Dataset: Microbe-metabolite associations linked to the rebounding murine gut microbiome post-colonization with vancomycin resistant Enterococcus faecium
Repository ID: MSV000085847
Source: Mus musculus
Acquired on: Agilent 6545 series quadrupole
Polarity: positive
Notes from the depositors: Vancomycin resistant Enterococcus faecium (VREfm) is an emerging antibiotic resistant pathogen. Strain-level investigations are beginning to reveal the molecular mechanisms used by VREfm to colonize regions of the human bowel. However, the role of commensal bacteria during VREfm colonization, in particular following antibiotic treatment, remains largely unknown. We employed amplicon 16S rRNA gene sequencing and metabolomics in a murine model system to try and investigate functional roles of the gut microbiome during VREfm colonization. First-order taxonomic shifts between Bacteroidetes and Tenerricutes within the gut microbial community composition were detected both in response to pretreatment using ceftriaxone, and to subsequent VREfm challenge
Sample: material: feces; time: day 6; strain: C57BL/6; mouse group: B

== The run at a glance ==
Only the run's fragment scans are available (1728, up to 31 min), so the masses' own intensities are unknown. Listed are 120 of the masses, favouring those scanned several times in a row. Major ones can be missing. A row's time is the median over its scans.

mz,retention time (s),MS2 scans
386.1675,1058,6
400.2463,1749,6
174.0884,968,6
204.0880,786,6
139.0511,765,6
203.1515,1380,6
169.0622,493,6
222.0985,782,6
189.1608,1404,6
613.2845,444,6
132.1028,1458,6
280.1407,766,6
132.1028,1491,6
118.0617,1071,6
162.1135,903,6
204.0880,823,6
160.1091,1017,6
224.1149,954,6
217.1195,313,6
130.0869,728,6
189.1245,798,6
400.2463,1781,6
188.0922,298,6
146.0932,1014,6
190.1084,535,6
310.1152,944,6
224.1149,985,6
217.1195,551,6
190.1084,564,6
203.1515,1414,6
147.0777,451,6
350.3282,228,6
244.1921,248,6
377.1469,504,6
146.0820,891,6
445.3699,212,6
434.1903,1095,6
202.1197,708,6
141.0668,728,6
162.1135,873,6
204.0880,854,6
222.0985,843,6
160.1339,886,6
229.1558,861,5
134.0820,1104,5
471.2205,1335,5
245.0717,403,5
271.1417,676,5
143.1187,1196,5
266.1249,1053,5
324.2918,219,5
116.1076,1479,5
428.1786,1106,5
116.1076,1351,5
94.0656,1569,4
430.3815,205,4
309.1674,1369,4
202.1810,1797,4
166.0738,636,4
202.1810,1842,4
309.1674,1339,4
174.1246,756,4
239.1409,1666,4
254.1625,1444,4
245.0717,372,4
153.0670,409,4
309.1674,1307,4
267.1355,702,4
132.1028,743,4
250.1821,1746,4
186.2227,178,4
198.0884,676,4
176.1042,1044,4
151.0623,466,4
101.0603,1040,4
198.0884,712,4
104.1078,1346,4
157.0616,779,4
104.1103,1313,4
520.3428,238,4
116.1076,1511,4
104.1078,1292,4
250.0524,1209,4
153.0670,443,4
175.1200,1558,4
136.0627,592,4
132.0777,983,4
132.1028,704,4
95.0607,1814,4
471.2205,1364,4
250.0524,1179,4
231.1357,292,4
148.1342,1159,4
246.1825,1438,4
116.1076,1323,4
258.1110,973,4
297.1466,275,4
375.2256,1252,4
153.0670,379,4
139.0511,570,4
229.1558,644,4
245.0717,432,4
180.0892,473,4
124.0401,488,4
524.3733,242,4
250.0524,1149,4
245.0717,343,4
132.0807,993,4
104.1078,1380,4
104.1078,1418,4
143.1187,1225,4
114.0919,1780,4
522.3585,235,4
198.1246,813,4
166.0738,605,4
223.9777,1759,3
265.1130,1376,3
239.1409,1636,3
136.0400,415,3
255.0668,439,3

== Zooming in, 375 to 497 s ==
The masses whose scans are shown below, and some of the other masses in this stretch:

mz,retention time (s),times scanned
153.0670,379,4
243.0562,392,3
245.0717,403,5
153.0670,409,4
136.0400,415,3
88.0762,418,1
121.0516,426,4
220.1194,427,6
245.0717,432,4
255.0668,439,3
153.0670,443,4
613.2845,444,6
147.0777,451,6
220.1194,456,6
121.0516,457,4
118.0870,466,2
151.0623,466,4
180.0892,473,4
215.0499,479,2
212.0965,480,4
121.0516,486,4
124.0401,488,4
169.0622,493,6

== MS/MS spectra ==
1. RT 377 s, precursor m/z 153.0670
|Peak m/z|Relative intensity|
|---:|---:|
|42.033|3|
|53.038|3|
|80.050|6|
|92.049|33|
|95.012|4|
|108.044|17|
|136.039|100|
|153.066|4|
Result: Composition C7H9N2O2+; not identified further. Class: Pyridines and derivatives.
Peaks:
- 153.066: C7H9N2O2+ (precursor)
- 136.039: C7H6NO2+ (NH3 lost)
- 108.044: C6H6NO+ (CH3NO lost)
- 92.049: C6H6N+ (CH3NO2 lost)
- 80.050: C5H6N+ (C2H3NO2 lost)

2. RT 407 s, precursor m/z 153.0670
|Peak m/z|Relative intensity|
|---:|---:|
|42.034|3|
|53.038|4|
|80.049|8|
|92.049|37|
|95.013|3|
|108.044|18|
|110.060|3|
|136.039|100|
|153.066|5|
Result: Composition C7H9N2O2+; not identified further. Class: Pyridines and derivatives.
Peaks:
- 153.066: C7H9N2O2+ (precursor)
- 136.039: C7H6NO2+ (NH3 lost)
- 108.044: C6H6NO+ (CH3NO lost)
- 92.049: C6H6N+ (CH3NO2 lost)
- 80.049: C5H6N+ (C2H3NO2 lost)

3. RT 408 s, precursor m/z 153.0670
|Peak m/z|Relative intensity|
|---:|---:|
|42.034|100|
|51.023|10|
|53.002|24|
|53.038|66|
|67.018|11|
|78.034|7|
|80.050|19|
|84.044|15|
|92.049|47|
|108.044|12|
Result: [M+H]+ of C7H8N2O2; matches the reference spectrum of Cn1ccc(=O)c(C(N)=O)c1.
Peaks:
- 108.044: C6H6NO+ (CH3NO lost)
- 92.049: C6H6N+ (CH3NO2 lost)
- 84.044: C4H6NO+ (C3H3NO lost)
- 80.050: C5H6N+ (C2H3NO2 lost)
- 78.034: C5H4N+ (C2H5NO2 lost)
- 67.018: C4H3O+ (C3H6N2O lost)
- 53.038: C4H5+ (C3H4N2O2 lost)
- 53.002: C3HO+ (C4H8N2O lost)
- 51.023: C4H3+ (C3H6N2O2 lost)
- 42.034: C2H4N+ (C5H5NO2 lost)

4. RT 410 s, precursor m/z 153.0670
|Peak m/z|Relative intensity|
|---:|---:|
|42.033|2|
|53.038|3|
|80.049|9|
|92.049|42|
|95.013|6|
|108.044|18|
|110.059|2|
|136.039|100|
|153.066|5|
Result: Composition C7H9N2O2+; not identified further. Class: Pyridines and derivatives.
Peaks:
- 153.066: C7H9N2O2+ (precursor)
- 136.039: C7H6NO2+ (NH3 lost)
- 108.044: C6H6NO+ (CH3NO lost)
- 95.013: C5H3O2+ (C2H6N2 lost)
- 92.049: C6H6N+ (CH3NO2 lost)
- 80.049: C5H6N+ (C2H3NO2 lost)

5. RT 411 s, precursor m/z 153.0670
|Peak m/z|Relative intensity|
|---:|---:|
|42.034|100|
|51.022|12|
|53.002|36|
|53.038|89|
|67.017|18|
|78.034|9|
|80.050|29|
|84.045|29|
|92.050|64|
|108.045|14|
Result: C7H8N2O2, [M+H]+, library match (level 2). SMILES Cn1ccc(=O)c(C(N)=O)c1.
Peaks:
- 108.045: C6H6NO+ (CH3NO lost)
- 92.050: C6H6N+ (CH3NO2 lost)
- 84.045: C4H6NO+ (C3H3NO lost)
- 80.050: C5H6N+ (C2H3NO2 lost)
- 78.034: C5H4N+ (C2H5NO2 lost)
- 67.017: C4H3O+ (C3H6N2O lost)
- 53.038: C4H5+ (C3H4N2O2 lost)
- 53.002: C3HO+ (C4H8N2O lost)
- 51.022: C4H3+ (C3H6N2O2 lost)
- 42.034: C2H4N+ (C5H5NO2 lost)

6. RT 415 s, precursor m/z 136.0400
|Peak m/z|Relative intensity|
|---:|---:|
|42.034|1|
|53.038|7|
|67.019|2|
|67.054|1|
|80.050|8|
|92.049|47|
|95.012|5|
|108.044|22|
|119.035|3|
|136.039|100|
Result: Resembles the [M+H]+ spectrum of Isonicotinic acid (O=C(O)c1ccncc1, m/z 124.0393); the precursor differs by +C. Formula C7H5NO2, [M+H]+. The formula is firmer than the structure.
Peaks:
- 136.039: C7H6NO2+ (precursor)
- 108.044: C6H6NO+ (CO lost)
- 92.049: C6H6N+ (CO2 lost)
- 80.050: C5H6N+ (C2O2 lost)
- 53.038: C4H5+ (C3HNO2 lost)

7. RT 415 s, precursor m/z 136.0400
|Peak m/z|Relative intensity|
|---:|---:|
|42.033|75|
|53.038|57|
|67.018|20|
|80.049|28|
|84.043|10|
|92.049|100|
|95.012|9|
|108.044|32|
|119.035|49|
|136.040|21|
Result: Composition C7H6NO2+; not identified further. Class: Pyridines and derivatives.
Peaks:
- 136.040: C7H6NO2+ (precursor)
- 119.035: C7H5NO+•
- 108.044: C6H6NO+ (CO lost)
- 95.012: C5H3O2+ (C2H3N lost)
- 92.049: C6H6N+ (CO2 lost)
- 80.049: C5H6N+ (C2O2 lost)
- 67.018: C4H3O+ (C3H3NO lost)
- 53.038: C4H5+ (C3HNO2 lost)

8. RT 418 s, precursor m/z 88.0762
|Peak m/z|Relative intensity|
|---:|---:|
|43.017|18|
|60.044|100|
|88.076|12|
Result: Tentatively N-ethylacetamide, CCNC(C)=O (C4H9NO, [M+H]+).
Candidates for C4H9NO [M+H]+, with the chance of each:
- N-ethylacetamide, CCNC(C)=O 62%
- other 38%
Peaks:
- 88.076: C4H10NO+ (precursor)
- 60.044: C2H6NO+ (C2H4 lost)
- 43.017: C2H3O+ (C2H7N lost)

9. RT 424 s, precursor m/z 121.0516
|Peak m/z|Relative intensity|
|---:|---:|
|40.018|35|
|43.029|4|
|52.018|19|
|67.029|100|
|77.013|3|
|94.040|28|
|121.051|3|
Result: Neutral formula C5H4N4 ([M+H]+); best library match Purine, SMILES c1ncc2nc[nH]c2n1.
Peaks:
- 121.051: C5H5N4+ (precursor)
- 94.040: C4H4N3+ (HCN lost)
- 67.029: C3H3N2+ (C2H2N2 lost)
- 52.018: C3H2N+ (C2H3N3 lost)
- 40.018: C2H2N+ (C3H3N3 lost)

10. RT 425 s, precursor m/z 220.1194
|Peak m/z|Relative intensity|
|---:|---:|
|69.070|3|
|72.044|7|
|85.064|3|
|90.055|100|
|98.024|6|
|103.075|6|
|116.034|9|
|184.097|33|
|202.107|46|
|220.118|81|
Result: pantothenic acid, C9H17NO5, [M+H]+, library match (level 2). SMILES OC(=O)CCNC(=O)C(O)C(C)(C)CO.
Peaks:
- 220.118: C9H18NO5+ (precursor)
- 202.107: C9H16NO4+ (H2O lost)
- 184.097: C9H14NO3+ (2 H2O lost)
- 116.034: C4H6NO3+ (C5H12O2 lost)
- 103.075: C5H11O2+ (C4H7NO3 lost)
- 98.024: C4H4NO2+
- 90.055: C3H8NO2+ (C6H10O3 lost)
- 85.064: C5H9O+ (C4H9NO4 lost)
- 72.044: C3H6NO+ (C6H12O4 lost)
- 69.070: C5H9+ (C4H9NO5 lost)

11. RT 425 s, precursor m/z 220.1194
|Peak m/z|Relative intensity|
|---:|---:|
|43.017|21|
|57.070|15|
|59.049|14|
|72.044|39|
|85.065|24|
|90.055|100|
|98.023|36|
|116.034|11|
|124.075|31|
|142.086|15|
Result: Putatively pantothenic acid (C9H17NO5, [M+H]+): CC(C)(CO)C(O)C(=O)NCCC(=O)O.
Peaks:
- 142.086: C7H12NO2+ (C2H6O3 lost)
- 124.075: C7H10NO+
- 116.034: C4H6NO3+ (C5H12O2 lost)
- 98.023: C4H4NO2+
- 90.055: C3H8NO2+ (C6H10O3 lost)
- 85.065: C5H9O+ (C4H9NO4 lost)
- 72.044: C3H6NO+ (C6H12O4 lost)
- 59.049: C3H7O+ (C6H11NO4 lost)
- 57.070: C4H9+ (C5H9NO5 lost)
- 43.017: C2H3O+ (C7H15NO4 lost)

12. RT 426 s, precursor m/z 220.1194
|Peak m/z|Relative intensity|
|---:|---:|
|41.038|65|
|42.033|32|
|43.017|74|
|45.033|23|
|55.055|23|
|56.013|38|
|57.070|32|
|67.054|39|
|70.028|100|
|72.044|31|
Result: Level 2: pantothenic acid | C9H17NO5 | [M+H]+ | CC(C)(CO)C(O)C(=O)NCCC(=O)O.
Peaks:
- 72.044: C3H6NO+ (C6H12O4 lost)
- 70.028: C3H4NO+ (C6H14O4 lost)
- 67.054: C5H7+ (C4H11NO5 lost)
- 57.070: C4H9+ (C5H9NO5 lost)
- 56.013: C2H2NO+ (C7H16O4 lost)
- 55.055: C4H7+ (C5H11NO5 lost)
- 45.033: C2H5O+ (C7H13NO4 lost)
- 43.017: C2H3O+ (C7H15NO4 lost)
- 42.033: C2H4N+ (C7H14O5 lost)
- 41.038: C3H5+ (C6H13NO5 lost)

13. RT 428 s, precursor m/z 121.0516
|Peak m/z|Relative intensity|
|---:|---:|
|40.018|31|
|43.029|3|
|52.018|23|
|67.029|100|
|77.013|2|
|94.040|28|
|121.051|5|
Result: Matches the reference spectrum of Purine. Formula C5H4N4, ion [M+H]+, structure c12cncnc1[nH]cn2.
Peaks:
- 121.051: C5H5N4+ (precursor)
- 94.040: C4H4N3+ (HCN lost)
- 67.029: C3H3N2+ (C2H2N2 lost)
- 52.018: C3H2N+ (C2H3N3 lost)
- 40.018: C2H2N+ (C3H3N3 lost)

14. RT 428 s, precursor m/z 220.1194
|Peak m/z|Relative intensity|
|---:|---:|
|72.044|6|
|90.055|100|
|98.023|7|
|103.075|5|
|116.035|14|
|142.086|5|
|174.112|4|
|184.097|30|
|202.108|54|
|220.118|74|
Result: Putatively pantothenic acid (C9H17NO5, [M+H]+): C(O)(C(=O)NCCC(=O)O)C(C)(C)CO.
Peaks:
- 220.118: C9H18NO5+ (precursor)
- 202.108: C9H16NO4+ (H2O lost)
- 184.097: C9H14NO3+ (2 H2O lost)
- 174.112: C8H16NO3+ (CH2O2 lost)
- 142.086: C7H12NO2+ (C2H6O3 lost)
- 116.035: C4H6NO3+ (C5H12O2 lost)
- 103.075: C5H11O2+ (C4H7NO3 lost)
- 98.023: C4H4NO2+
- 90.055: C3H8NO2+ (C6H10O3 lost)
- 72.044: C3H6NO+ (C6H12O4 lost)

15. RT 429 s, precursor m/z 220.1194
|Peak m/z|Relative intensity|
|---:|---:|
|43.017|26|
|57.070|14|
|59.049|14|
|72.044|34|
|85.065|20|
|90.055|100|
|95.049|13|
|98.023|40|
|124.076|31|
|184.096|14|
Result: pantothenic acid, C9H17NO5, [M+H]+, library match (level 2). SMILES CC(C)(CO)C(O)C(=O)NCCC(=O)O.
Peaks:
- 184.096: C9H14NO3+ (2 H2O lost)
- 124.076: C7H10NO+
- 98.023: C4H4NO2+
- 95.049: C6H7O+
- 90.055: C3H8NO2+ (C6H10O3 lost)
- 85.065: C5H9O+ (C4H9NO4 lost)
- 72.044: C3H6NO+ (C6H12O4 lost)
- 59.049: C3H7O+ (C6H11NO4 lost)
- 57.070: C4H9+ (C5H9NO5 lost)
- 43.017: C2H3O+ (C7H15NO4 lost)

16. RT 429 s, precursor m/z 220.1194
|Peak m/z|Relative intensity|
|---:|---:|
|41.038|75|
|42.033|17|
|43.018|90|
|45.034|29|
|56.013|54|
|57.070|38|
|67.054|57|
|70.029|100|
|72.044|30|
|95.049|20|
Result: [M+H]+, C9H17NO5, CC(C)(CO)C(O)C(=O)NCCC(=O)O, pantothenic acid [level 2].
Peaks:
- 95.049: C6H7O+
- 72.044: C3H6NO+ (C6H12O4 lost)
- 70.029: C3H4NO+ (C6H14O4 lost)
- 67.054: C5H7+ (C4H11NO5 lost)
- 57.070: C4H9+ (C5H9NO5 lost)
- 56.013: C2H2NO+ (C7H16O4 lost)
- 45.034: C2H5O+ (C7H13NO4 lost)
- 43.018: C2H3O+ (C7H15NO4 lost)
- 42.033: C2H4N+ (C7H14O5 lost)
- 41.038: C3H5+ (C6H13NO5 lost)

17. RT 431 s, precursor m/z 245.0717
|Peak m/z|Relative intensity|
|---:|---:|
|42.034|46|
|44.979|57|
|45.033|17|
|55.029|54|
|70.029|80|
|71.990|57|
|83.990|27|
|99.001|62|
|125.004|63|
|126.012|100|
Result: Ion C8H13N4O3S+, likely [M+H]+ of C8H12N4O3S; structure open.
Candidates for C8H12N4O3S [M+H]+, with the chance of each:
- CON=C(C(=O)NCCO)c1csc(N)n1 46%
- other 54%
Peaks:
- 126.012: C4H4N3S+ (C4H9NO3 lost)
- 125.004: C4H3N3S+•
- 99.001: C3H3N2S+ (C5H10N2O3 lost)
- 83.990: C3H2NS+ (C5H11N3O3 lost)
- 71.990: C2H2NS+ (C6H11N3O3 lost)
- 70.029: C3H4NO+ (C5H9N3O2S lost)
- 55.029: C2H3N2+ (C6H10N2O3S lost)
- 45.033: C2H5O+
- 44.979: CHS+
- 42.034: C2H4N+

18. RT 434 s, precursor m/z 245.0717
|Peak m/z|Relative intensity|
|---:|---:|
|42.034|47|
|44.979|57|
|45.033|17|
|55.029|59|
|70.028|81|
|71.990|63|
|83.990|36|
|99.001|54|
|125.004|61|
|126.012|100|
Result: Ion C8H13N4O3S+, likely [M+H]+ of C8H12N4O3S; structure open.
Candidates for C8H12N4O3S [M+H]+, with the chance of each:
- CON=C(C(=O)NCCO)c1csc(N)n1 46%
- other 54%
Peaks:
- 126.012: C4H4N3S+ (C4H9NO3 lost)
- 125.004: C4H3N3S+•
- 99.001: C3H3N2S+ (C5H10N2O3 lost)
- 83.990: C3H2NS+ (C5H11N3O3 lost)
- 71.990: C2H2NS+ (C6H11N3O3 lost)
- 70.028: C3H4NO+ (C5H9N3O2S lost)
- 55.029: C2H3N2+ (C6H10N2O3S lost)
- 45.033: C2H5O+
- 44.979: CHS+
- 42.034: C2H4N+

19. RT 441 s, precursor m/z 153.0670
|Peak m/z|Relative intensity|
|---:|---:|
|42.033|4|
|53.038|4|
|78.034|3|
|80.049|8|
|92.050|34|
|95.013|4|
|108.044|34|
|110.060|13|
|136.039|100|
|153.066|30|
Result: Composition C7H9N2O2+; not identified further. Class: Pyridines and derivatives.
Peaks:
- 153.066: C7H9N2O2+ (precursor)
- 136.039: C7H6NO2+ (NH3 lost)
- 110.060: C6H8NO+ (HNCO lost)
- 108.044: C6H6NO+ (CH3NO lost)
- 92.050: C6H6N+ (CH3NO2 lost)
- 80.049: C5H6N+ (C2H3NO2 lost)
- 53.038: C4H5+ (C3H4N2O2 lost)

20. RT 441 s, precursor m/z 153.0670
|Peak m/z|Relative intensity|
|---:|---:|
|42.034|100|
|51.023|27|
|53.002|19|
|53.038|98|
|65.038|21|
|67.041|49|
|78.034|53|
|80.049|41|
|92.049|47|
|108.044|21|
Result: Composition C7H9N2O2+; not identified further.
Peaks:
- 108.044: C6H6NO+ (CH3NO lost)
- 92.049: C6H6N+ (CH3NO2 lost)
- 80.049: C5H6N+ (C2H3NO2 lost)
- 78.034: C5H4N+ (C2H5NO2 lost)
- 65.038: C5H5+ (C2H4N2O2 lost)
- 53.038: C4H5+ (C3H4N2O2 lost)
- 53.002: C3HO+ (C4H8N2O lost)
- 51.023: C4H3+ (C3H6N2O2 lost)
- 42.034: C2H4N+ (C5H5NO2 lost)

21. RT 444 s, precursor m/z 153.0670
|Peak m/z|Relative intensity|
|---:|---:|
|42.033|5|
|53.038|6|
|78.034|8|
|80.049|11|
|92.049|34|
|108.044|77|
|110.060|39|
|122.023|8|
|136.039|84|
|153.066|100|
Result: Putatively N1-Methyl-2-pyridone-5-carboxamide (C7H8N2O2, [M+H]+): Cn1cc(C(=N)O)ccc1=O.
Peaks:
- 153.066: C7H9N2O2+ (precursor)
- 136.039: C7H6NO2+ (NH3 lost)
- 122.023: C6H4NO2+ (CH5N lost)
- 110.060: C6H8NO+ (HNCO lost)
- 108.044: C6H6NO+ (CH3NO lost)
- 92.049: C6H6N+ (CH3NO2 lost)
- 80.049: C5H6N+ (C2H3NO2 lost)
- 78.034: C5H4N+ (C2H5NO2 lost)
- 53.038: C4H5+ (C3H4N2O2 lost)
- 42.033: C2H4N+ (C5H5NO2 lost)

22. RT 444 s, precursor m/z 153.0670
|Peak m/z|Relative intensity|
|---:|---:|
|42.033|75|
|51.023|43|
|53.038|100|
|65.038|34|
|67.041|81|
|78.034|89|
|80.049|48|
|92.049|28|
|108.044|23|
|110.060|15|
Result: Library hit: N1-Methyl-2-pyridone-5-carboxamide; C7H8N2O2; [M+H]+; Cn1cc(C(=N)O)ccc1=O.
Peaks:
- 110.060: C6H8NO+ (HNCO lost)
- 108.044: C6H6NO+ (CH3NO lost)
- 92.049: C6H6N+ (CH3NO2 lost)
- 80.049: C5H6N+ (C2H3NO2 lost)
- 78.034: C5H4N+ (C2H5NO2 lost)
- 65.038: C5H5+ (C2H4N2O2 lost)
- 53.038: C4H5+ (C3H4N2O2 lost)
- 51.023: C4H3+ (C3H6N2O2 lost)
- 42.033: C2H4N+ (C5H5NO2 lost)

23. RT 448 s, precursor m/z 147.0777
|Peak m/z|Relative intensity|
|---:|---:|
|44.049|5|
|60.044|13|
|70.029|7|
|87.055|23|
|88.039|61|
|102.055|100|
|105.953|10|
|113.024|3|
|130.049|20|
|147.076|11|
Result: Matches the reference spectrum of Asparagine methyl ester. Formula C5H10N2O3, ion [M+H]+, structure COC(=O)C(N)CC(N)=O.
Peaks:
- 147.076: C5H11N2O3+ (precursor)
- 130.049: C5H8NO3+ (NH3 lost)
- 102.055: C4H8NO2+ (CH3NO lost)
- 88.039: C3H6NO2+ (C2H5NO lost)
- 87.055: C3H7N2O+ (C2H4O2 lost)
- 70.029: C3H4NO+ (C2H7NO2 lost)
- 60.044: C2H6NO+ (C3H5NO2 lost)

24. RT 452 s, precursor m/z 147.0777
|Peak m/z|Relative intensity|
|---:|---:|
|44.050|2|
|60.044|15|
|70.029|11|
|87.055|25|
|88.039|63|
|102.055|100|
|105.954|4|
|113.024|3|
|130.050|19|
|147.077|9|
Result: Neutral formula C5H10N2O3 ([M+H]+); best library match Asparagine methyl ester, SMILES COC(=O)C(N)CC(N)=O.
Peaks:
- 147.077: C5H11N2O3+ (precursor)
- 130.050: C5H8NO3+ (NH3 lost)
- 102.055: C4H8NO2+ (CH3NO lost)
- 88.039: C3H6NO2+ (C2H5NO lost)
- 87.055: C3H7N2O+ (C2H4O2 lost)
- 70.029: C3H4NO+ (C2H7NO2 lost)
- 60.044: C2H6NO+ (C3H5NO2 lost)

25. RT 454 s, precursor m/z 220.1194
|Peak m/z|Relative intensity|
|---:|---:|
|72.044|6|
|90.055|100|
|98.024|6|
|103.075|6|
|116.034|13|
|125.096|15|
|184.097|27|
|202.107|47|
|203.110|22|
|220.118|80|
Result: Putatively pantothenic acid (C9H17NO5, [M+H]+): CC(C)(CO)C(O)C(=O)NCCC(=O)O.
Peaks:
- 220.118: C9H18NO5+ (precursor)
- 202.107: C9H16NO4+ (H2O lost)
- 184.097: C9H14NO3+ (2 H2O lost)
- 116.034: C4H6NO3+ (C5H12O2 lost)
- 103.075: C5H11O2+ (C4H7NO3 lost)
- 98.024: C4H4NO2+
- 90.055: C3H8NO2+ (C6H10O3 lost)
- 72.044: C3H6NO+ (C6H12O4 lost)

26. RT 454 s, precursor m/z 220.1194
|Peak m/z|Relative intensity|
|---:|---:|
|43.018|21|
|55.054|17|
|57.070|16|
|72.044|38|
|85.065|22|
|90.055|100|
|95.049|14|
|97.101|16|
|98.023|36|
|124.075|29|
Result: Neutral formula C9H17NO5 ([M+H]+); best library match pantothenic acid, SMILES CC(C)(CO)C(O)C(=O)NCCC(=O)O.
Peaks:
- 124.075: C7H10NO+
- 98.023: C4H4NO2+
- 95.049: C6H7O+
- 90.055: C3H8NO2+ (C6H10O3 lost)
- 85.065: C5H9O+ (C4H9NO4 lost)
- 72.044: C3H6NO+ (C6H12O4 lost)
- 57.070: C4H9+ (C5H9NO5 lost)
- 55.054: C4H7+ (C5H11NO5 lost)
- 43.018: C2H3O+ (C7H15NO4 lost)

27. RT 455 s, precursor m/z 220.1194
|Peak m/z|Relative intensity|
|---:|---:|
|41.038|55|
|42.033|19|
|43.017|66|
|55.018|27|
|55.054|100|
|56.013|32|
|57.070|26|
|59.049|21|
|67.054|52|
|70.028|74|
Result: [M+H]+, C9H17NO5, CC(C)(CO)C(O)C(=O)NCCC(=O)O, pantothenic acid [level 2].
Peaks:
- 70.028: C3H4NO+ (C6H14O4 lost)
- 67.054: C5H7+ (C4H11NO5 lost)
- 59.049: C3H7O+ (C6H11NO4 lost)
- 57.070: C4H9+ (C5H9NO5 lost)
- 56.013: C2H2NO+ (C7H16O4 lost)
- 55.054: C4H7+ (C5H11NO5 lost)
- 55.018: C3H3O+ (C6H15NO4 lost)
- 43.017: C2H3O+ (C7H15NO4 lost)
- 42.033: C2H4N+ (C7H14O5 lost)
- 41.038: C3H5+ (C6H13NO5 lost)

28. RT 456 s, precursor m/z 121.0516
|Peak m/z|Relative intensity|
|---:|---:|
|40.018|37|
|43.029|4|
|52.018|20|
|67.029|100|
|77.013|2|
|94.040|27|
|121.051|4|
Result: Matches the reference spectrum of Purine. Formula C5H4N4, ion [M+H]+, structure c1ncc2nc[nH]c2n1.
Peaks:
- 121.051: C5H5N4+ (precursor)
- 94.040: C4H4N3+ (HCN lost)
- 67.029: C3H3N2+ (C2H2N2 lost)
- 52.018: C3H2N+ (C2H3N3 lost)
- 40.018: C2H2N+ (C3H3N3 lost)

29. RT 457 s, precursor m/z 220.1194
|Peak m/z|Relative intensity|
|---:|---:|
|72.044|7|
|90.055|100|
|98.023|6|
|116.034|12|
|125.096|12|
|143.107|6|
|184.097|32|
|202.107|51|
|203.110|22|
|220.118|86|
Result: pantothenic acid, C9H17NO5, [M+H]+, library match (level 2). SMILES CC(C)(CO)C(O)C(=O)NCCC(=O)O.
Peaks:
- 220.118: C9H18NO5+ (precursor)
- 202.107: C9H16NO4+ (H2O lost)
- 184.097: C9H14NO3+ (2 H2O lost)
- 116.034: C4H6NO3+ (C5H12O2 lost)
- 98.023: C4H4NO2+
- 90.055: C3H8NO2+ (C6H10O3 lost)
- 72.044: C3H6NO+ (C6H12O4 lost)

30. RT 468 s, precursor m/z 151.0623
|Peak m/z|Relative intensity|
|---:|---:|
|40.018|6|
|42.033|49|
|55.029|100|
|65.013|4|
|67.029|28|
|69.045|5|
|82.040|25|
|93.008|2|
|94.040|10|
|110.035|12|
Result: Ion C6H7N4O+, likely [M+H]+ of C6H6N4O; structure open. Class: Imidazopyrimidines.
Candidates for C6H6N4O [M+H]+, with the chance of each:
- 1-Methylhypoxanthine, Cn1cnc2nc[nH]c2c1=O 34%
- 6-methoxy-9H-purine, COc1ncnc2[nH]cnc12 5%
- 5-(1,3-diazet-2-yl)-3-methylimidazol-4-ol, Cn1cnc(C2=NC=N2)c1O 3%
- other 58%
Peaks:
- 110.035: C4H4N3O+ (C2H3N lost)
- 94.040: C4H4N3+ (C2H3NO lost)
- 82.040: C3H4N3+ (C3H3NO lost)
- 69.045: C3H5N2+ (C3H2N2O lost)
- 67.029: C3H3N2+ (C3H4N2O lost)
- 55.029: C2H3N2+ (C4H4N2O lost)
- 42.033: C2H4N+ (C4H3N3O lost)
- 40.018: C2H2N+ (C4H5N3O lost)

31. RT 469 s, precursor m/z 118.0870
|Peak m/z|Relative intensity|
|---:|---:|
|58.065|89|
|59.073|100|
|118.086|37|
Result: Composition C5H12NO2+; not identified further. Class: Carboxylic acids and derivatives.
Peaks:
- 118.086: C5H12NO2+ (precursor)
- 58.065: C3H8N+ (C2H4O2 lost)

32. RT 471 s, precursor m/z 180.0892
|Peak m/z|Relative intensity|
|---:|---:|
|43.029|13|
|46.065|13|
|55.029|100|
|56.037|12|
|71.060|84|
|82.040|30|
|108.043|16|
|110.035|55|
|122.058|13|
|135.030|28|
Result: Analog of guanine (Nc1nc(=O)c2[nH]cnc2[nH]1); mass difference +28.0313, +C2H4. Ion C7H10N5O+, neutral C7H9N5O. The link is tentative.
Peaks:
- 135.030: C5H3N4O+ (C2H7N lost)
- 110.035: C4H4N3O+ (C3H6N2 lost)
- 82.040: C3H4N3+ (C4H6N2O lost)
- 71.060: C3H7N2+ (C4H3N3O lost)
- 55.029: C2H3N2+ (C5H7N3O lost)

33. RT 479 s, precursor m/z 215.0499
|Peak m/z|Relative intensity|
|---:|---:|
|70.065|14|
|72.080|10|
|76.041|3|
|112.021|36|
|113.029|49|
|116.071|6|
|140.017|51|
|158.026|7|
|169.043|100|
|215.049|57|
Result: Tentatively 2-[[2-(4-methyl-1,3-thiazol-5-yl)acetyl]amino]acetic acid, Cc1ncsc1CC(=O)NCC(=O)O or a related isomer (C8H10N2O3S, [M+H]+). Class: Carboxylic acids and derivatives.
Candidates for C8H10N2O3S [M+H]+, with the chance of each:
- 2-[[2-(4-methyl-1,3-thiazol-5-yl)acetyl]amino]acetic acid, Cc1ncsc1CC(=O)NCC(=O)O 38%
- other 62%
Peaks:
- 215.049: C8H11N2O3S+ (precursor)
- 169.043: C7H9N2OS+ (CH2O2 lost)
- 158.026: C6H8NO2S+ (C2H3NO lost)
- 140.017: C6H6NOS+ (C2H5NO2 lost)
- 116.071: C5H10NO2+ (C3HNOS lost)
- 112.021: C5H6NS+ (C3H5NO3 lost)
- 70.065: C4H8N+ (C4H3NO3S lost)

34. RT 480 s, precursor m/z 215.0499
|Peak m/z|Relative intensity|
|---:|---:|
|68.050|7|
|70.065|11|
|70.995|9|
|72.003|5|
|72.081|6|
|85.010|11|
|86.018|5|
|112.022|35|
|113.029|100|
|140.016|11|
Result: Tentatively 2-[[2-(4-methyl-1,3-thiazol-5-yl)acetyl]amino]acetic acid, Cc1ncsc1CC(=O)NCC(=O)O or a related isomer (C8H10N2O3S, [M+H]+).
Candidates for C8H10N2O3S [M+H]+, with the chance of each:
- 2-[[2-(4-methyl-1,3-thiazol-5-yl)acetyl]amino]acetic acid, Cc1ncsc1CC(=O)NCC(=O)O 42%
- other 58%
Peaks:
- 140.016: C6H6NOS+ (C2H5NO2 lost)
- 112.022: C5H6NS+ (C3H5NO3 lost)
- 85.010: C4H5S+ (C4H6N2O3 lost)
- 70.995: C3H3S+ (C5H8N2O3 lost)
- 70.065: C4H8N+ (C4H3NO3S lost)
- 68.050: C4H6N+ (C4H5NO3S lost)

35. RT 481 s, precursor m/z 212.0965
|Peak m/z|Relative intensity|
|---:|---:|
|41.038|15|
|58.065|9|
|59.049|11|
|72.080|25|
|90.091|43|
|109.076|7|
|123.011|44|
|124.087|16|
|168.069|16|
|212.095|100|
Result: Composition C7H18NO4S+; not identified further.
Peaks:
- 212.095: C7H18NO4S+ (precursor)
- 168.069: C5H14NO3S+ (C2H4O lost)
- 123.011: C3H7O3S+ (C4H11NO lost)
- 90.091: C4H12NO+ (C3H6O3S lost)
- 72.080: C4H10N+ (C3H8O4S lost)
- 59.049: C3H7O+ (C4H11NO3S lost)
- 58.065: C3H8N+ (C4H10O4S lost)
- 41.038: C3H5+

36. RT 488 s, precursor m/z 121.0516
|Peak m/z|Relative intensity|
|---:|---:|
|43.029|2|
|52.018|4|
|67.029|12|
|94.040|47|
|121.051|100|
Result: [M+H]+ of C5H4N4, probably Purine, c1ncc2nc[nH]c2n1.
Candidates for C5H4N4 [M+H]+, with the chance of each:
- Purine, c1ncc2nc[nH]c2n1 86%
- other 14%
Peaks:
- 121.051: C5H5N4+ (precursor)
- 94.040: C4H4N3+ (HCN lost)
- 67.029: C3H3N2+ (C2H2N2 lost)
- 52.018: C3H2N+ (C2H3N3 lost)

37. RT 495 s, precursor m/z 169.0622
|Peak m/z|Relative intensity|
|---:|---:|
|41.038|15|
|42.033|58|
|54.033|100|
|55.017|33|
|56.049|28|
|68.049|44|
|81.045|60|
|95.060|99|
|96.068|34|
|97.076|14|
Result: Ion C7H9N2O3+, likely [M+H]+ of C7H8N2O3; structure open.
Peaks:
- 97.076: C5H9N2+ (C2O3 lost)
- 95.060: C5H7N2+ (C2H2O3 lost)
- 81.045: C4H5N2+ (C3H4O3 lost)
- 68.049: C4H6N+ (C3H3NO3 lost)
- 56.049: C3H6N+ (C4H3NO3 lost)
- 55.017: C3H3O+ (C4H6N2O2 lost)
- 54.033: C3H4N+ (C4H5NO3 lost)
- 42.033: C2H4N+ (C5H5NO3 lost)
- 41.038: C3H5+ (C4H4N2O3 lost)

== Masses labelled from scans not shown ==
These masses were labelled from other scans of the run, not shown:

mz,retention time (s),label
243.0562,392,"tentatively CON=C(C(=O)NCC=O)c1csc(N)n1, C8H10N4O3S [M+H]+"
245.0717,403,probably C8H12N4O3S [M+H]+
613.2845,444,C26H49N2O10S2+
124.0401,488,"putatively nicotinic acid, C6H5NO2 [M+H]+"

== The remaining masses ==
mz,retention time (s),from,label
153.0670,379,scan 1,C7H9N2O2+
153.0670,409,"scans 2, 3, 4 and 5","putatively Cn1ccc(=O)c(C(N)=O)c1, C7H8N2O2 [M+H]+"
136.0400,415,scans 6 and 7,probably C7H5NO2 [M+H]+
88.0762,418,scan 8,"tentatively N-ethylacetamide, C4H9NO [M+H]+"
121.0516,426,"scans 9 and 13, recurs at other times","putatively Purine, C5H4N4 [M+H]+ (perhaps background, or a peak's tail)"
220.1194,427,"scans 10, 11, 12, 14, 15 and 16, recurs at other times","putatively pantothenic acid, C9H17NO5 [M+H]+ (perhaps background, or a peak's tail)"
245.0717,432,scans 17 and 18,probably C8H12N4O3S [M+H]+
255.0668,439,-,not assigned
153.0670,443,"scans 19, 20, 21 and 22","putatively N1-Methyl-2-pyridone-5-carboxamide, C7H8N2O2 [M+H]+"
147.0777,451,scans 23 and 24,"putatively Asparagine methyl ester, C5H10N2O3 [M+H]+"
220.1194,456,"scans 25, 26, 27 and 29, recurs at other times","putatively pantothenic acid, C9H17NO5 [M+H]+ (perhaps background, or a peak's tail)"
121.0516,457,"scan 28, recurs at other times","putatively Purine, C5H4N4 [M+H]+ (perhaps background, or a peak's tail)"
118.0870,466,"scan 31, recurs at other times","C5H12NO2+ (perhaps background, or a peak's tail)"
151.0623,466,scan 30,probably C6H6N4O [M+H]+
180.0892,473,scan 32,C7H10N5O+
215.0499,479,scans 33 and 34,"tentatively 2-[[2-(4-methyl-1,3-thiazol-5-yl)acetyl]amino]acetic acid or an isomer, C8H10N2O3S [M+H]+"
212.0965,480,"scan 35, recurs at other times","C7H18NO4S+ (perhaps background, or a peak's tail)"
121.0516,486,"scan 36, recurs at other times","likely Purine, C5H4N4 [M+H]+ (perhaps background, or a peak's tail)"
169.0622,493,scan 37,probably C7H8N2O3 [M+H]+